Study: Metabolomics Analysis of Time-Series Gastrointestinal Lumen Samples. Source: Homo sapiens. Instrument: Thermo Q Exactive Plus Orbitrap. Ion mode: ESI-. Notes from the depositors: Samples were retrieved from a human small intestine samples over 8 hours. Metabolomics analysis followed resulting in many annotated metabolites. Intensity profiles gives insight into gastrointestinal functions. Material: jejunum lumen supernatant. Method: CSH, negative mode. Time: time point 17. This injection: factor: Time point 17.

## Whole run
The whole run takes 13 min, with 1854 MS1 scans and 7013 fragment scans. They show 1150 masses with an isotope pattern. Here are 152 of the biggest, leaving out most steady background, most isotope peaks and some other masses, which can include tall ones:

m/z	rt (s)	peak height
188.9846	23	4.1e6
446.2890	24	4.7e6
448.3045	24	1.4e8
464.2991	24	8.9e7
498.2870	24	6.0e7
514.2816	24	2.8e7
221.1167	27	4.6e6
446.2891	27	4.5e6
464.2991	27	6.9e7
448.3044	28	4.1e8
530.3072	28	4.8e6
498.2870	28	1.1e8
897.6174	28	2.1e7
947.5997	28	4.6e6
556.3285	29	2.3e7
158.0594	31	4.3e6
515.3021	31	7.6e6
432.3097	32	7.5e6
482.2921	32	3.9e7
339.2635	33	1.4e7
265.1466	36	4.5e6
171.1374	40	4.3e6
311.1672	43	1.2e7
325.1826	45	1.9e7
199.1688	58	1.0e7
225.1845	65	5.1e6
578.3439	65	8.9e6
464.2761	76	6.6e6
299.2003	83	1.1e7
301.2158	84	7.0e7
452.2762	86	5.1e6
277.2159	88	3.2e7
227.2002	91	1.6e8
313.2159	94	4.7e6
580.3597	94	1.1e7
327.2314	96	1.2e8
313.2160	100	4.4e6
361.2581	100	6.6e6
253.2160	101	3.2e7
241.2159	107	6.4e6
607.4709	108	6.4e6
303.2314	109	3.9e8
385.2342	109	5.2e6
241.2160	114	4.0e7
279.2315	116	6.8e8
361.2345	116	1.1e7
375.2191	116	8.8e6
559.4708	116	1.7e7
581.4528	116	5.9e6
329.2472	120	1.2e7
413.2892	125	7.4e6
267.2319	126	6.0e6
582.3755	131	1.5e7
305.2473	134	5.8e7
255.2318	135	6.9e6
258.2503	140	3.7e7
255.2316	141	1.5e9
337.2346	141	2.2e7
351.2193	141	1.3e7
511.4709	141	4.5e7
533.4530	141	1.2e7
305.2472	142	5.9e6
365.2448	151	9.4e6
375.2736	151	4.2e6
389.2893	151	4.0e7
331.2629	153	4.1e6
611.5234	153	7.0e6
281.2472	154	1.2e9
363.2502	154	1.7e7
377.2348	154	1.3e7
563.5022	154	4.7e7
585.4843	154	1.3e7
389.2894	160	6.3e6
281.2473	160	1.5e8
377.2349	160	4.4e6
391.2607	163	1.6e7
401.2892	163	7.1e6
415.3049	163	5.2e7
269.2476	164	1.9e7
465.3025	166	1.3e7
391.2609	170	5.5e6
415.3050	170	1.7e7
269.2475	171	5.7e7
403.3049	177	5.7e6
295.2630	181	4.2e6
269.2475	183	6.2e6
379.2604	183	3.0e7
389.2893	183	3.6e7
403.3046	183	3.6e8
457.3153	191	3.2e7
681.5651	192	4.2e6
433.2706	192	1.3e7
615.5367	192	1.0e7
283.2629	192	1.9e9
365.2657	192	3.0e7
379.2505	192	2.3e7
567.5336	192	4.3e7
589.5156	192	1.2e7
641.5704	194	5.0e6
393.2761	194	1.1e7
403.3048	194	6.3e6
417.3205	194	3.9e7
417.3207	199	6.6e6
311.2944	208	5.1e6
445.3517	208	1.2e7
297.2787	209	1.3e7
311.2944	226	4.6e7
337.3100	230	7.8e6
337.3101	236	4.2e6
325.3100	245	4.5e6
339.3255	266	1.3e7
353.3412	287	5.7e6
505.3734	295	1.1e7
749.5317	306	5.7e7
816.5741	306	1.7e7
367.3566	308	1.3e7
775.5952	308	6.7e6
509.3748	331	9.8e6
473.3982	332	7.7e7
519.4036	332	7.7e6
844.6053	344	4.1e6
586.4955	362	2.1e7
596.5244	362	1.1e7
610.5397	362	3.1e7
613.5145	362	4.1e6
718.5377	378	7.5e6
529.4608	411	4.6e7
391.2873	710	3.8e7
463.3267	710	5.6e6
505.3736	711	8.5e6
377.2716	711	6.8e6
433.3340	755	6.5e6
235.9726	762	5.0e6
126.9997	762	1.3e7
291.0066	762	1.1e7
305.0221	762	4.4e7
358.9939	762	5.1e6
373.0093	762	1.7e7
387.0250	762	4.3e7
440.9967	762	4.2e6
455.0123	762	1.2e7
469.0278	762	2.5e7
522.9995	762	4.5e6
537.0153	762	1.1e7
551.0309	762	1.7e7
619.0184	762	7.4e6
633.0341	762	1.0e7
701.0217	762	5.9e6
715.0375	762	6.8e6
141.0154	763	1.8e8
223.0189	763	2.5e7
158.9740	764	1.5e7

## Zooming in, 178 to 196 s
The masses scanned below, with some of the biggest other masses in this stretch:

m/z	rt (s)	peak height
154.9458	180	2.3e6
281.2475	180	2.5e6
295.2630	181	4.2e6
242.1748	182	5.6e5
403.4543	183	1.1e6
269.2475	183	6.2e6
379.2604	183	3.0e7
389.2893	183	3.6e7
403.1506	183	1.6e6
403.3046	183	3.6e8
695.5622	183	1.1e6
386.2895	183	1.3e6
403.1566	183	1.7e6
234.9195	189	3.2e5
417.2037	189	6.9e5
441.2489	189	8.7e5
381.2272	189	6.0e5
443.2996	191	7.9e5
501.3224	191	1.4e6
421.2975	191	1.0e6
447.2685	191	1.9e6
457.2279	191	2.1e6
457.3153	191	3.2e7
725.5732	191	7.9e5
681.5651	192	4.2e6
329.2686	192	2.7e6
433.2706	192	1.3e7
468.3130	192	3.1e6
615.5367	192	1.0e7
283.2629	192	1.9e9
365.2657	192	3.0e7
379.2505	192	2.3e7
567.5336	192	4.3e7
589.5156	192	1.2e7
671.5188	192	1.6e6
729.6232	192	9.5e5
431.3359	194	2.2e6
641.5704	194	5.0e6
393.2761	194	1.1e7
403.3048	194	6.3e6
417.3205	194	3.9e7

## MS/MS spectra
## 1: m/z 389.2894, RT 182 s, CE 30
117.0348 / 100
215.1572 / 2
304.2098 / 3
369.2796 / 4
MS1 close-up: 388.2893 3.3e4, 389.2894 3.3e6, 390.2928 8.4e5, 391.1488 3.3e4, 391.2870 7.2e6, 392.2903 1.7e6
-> Ion formula probably C21H41O6-. This scan alone may not settle the call. (p = 0.82)

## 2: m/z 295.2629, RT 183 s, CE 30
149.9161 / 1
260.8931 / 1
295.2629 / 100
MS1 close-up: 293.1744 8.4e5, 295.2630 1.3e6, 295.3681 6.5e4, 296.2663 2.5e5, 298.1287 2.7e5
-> Ion formula probably C19H35O2-. This scan alone may not settle the call.

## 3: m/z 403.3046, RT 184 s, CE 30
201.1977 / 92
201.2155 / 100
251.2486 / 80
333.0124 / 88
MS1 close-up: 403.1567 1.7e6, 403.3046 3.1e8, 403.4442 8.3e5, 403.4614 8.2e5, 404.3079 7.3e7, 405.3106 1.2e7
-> Appears at about the same time as scan 1, and together they fit one molecule, C20H40O4, as [M+HCOO]- there and [M+CH3COO]- here. The ion is then C22H43O6-.

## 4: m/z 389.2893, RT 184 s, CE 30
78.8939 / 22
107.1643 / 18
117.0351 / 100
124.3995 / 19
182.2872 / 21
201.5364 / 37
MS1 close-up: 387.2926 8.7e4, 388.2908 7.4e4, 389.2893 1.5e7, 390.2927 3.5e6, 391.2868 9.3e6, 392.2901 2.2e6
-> Ion formula probably C21H41O6-. This scan alone may not settle the call. Some main peaks are unassigned, so the spectrum may be mixed.

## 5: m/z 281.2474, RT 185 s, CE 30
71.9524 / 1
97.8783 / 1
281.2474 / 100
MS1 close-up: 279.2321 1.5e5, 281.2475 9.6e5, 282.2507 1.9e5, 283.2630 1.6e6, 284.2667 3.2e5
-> Ion formula probably C18H33O2-. This scan alone may not settle the call.

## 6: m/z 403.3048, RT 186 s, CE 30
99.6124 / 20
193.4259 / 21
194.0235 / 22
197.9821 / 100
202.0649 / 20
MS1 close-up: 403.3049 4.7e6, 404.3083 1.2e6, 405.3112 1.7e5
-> Appears at about the same time as scan 1, and together they fit one molecule, C20H40O4, as [M+HCOO]- there and [M+CH3COO]- here. That would make the ion C22H43O6-.

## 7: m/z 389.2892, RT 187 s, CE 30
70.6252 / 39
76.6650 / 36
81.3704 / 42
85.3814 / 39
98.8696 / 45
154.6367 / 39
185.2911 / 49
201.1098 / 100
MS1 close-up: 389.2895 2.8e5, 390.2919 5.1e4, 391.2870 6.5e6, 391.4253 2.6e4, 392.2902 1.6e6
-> Ion formula probably C21H41O6-. This scan alone may not settle the call. Some main peaks are unassigned, so the spectrum may be mixed.

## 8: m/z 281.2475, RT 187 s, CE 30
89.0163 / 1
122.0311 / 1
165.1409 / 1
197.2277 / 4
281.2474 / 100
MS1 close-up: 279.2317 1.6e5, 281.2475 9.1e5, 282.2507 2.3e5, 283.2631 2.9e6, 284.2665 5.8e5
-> Ion formula probably C18H33O2-.

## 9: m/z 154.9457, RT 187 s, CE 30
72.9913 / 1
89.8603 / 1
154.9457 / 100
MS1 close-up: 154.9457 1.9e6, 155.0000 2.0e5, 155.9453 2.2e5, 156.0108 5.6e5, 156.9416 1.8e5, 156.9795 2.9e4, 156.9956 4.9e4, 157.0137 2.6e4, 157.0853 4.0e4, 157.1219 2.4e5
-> Reads as inorganic or metal-containing ion. This scan alone may not settle the call. (p = 0.77)

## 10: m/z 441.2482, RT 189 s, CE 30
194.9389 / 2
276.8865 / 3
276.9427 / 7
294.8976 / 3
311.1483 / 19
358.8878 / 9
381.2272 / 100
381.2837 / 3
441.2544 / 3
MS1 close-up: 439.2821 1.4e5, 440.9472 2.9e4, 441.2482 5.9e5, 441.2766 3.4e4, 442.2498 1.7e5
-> Precursor loses C2H4O2 to 381.2272. Tentative formulas, best first: C23H37O8- 0.70. Top candidate: [M-H]- of C23H38O8. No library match.

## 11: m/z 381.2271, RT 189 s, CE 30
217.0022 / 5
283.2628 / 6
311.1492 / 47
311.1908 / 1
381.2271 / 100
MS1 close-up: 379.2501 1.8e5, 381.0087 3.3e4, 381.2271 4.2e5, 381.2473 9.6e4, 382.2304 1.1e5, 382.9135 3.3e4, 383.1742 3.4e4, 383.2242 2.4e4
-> Ion formula probably C21H33O6-. This ion alone may not settle the call. (p = 0.66)

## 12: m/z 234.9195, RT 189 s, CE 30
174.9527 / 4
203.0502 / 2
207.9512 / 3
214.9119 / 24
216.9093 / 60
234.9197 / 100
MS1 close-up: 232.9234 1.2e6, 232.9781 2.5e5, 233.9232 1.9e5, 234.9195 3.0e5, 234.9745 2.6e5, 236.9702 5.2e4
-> Precursor loses H2O to 216.9093, HF to 214.9119. Formula: undetermined. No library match.

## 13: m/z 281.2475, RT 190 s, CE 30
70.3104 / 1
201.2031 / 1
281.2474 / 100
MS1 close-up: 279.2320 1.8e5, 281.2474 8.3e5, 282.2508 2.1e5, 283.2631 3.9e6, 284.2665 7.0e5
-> Ion formula probably C18H33O2-. This scan alone may not settle the call.

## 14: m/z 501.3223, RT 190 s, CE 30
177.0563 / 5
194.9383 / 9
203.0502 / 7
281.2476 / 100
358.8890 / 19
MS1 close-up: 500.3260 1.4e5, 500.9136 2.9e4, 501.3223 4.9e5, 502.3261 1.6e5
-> Ion formula probably C30H45O6-. This scan alone may not settle the call. (p = 0.82)

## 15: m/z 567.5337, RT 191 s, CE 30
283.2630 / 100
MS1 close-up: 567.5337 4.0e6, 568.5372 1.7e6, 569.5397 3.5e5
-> Ion formula C36H71O4-; adduct and structure open. This scan alone may not settle the call. (p = 0.96)

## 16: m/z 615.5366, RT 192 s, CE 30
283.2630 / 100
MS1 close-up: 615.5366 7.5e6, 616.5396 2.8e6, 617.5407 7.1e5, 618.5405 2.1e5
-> Ion formula probably C40H71O4-. This scan alone may not settle the call. (p = 0.80)

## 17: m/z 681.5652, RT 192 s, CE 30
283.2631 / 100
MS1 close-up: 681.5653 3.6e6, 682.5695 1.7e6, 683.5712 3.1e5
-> Ion formula probably C41H77O7-.

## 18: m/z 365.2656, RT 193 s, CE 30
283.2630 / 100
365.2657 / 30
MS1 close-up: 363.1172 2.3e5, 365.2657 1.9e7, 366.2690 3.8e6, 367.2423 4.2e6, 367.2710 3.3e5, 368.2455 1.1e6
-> Ion formula probably C20H38NaO4-. This ion alone may not settle the call. (p = 0.57)

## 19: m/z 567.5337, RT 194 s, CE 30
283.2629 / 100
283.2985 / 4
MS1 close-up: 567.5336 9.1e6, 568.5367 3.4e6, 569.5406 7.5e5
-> Ion formula C36H71O4-; adduct and structure open. (p = 0.98)

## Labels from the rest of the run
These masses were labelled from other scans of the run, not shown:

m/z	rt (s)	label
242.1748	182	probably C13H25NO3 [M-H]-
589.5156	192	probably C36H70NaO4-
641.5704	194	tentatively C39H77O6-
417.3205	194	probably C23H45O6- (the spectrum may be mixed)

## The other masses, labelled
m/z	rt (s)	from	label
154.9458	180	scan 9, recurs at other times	probably an inorganic or metal-containing ion (perhaps background, or a peak's tail)
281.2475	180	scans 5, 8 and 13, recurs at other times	tentatively C18H33O2- (perhaps background, or a peak's tail)
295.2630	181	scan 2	tentatively C19H35O2-
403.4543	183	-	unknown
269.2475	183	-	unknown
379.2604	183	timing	probably [M+Cl]- of the molecule that gives 403.3046 (tentatively C20H40O4)
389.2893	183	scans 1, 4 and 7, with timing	probably [M+HCOO]- of the molecule that gives 403.3046 (tentatively C20H40O4)
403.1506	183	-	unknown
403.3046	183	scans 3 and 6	tentatively C22H43O6- (the spectrum may be mixed), which with 389.2893 and 379.2604 fits [M+CH3COO]- of C20H40O4
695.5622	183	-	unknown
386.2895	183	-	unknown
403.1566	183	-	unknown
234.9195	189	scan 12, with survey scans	probably an isotope peak of 232.9234
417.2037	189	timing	probably [M+Cl]- of the molecule that gives 381.2272 (tentatively C21H34O6)
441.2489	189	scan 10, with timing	probably [M+CH3COO]- of the molecule that gives 381.2272 (tentatively C21H34O6)
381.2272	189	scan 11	tentatively C21H33O6-, which with 441.2489 and 417.2037 fits [M-H]- of C21H34O6
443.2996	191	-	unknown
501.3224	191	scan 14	tentatively C30H45O6-
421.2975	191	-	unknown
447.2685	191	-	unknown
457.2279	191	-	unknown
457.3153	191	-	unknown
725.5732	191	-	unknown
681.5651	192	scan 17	tentatively C41H77O7-
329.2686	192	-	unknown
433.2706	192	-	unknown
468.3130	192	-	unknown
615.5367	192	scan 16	tentatively C40H71O4-
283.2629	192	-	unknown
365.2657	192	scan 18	tentatively C20H38NaO4-
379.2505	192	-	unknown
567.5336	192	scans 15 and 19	probably C36H71O4-
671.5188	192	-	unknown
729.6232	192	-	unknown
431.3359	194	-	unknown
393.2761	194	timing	probably [M+Cl]- of the molecule that gives 417.3205 (C21H42O4)
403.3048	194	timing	probably [M+HCOO]- of the molecule that gives 417.3205 (C21H42O4)

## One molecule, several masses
- At 183 s, 3 masses probably come from one molecule, C20H40O4: 403.3046 [M+CH3COO]-, 389.2893 [M+HCOO]- and 379.2604 [M+Cl]-.
- At 189 s, 3 masses probably come from one molecule, C21H34O6: 381.2272 [M-H]-, 441.2489 [M+CH3COO]- and 417.2037 [M+Cl]-.
- At 194 s, 3 masses probably come from one molecule, C21H42O4: 417.3205 [M+CH3COO]-, 403.3048 [M+HCOO]- and 393.2761 [M+Cl]-.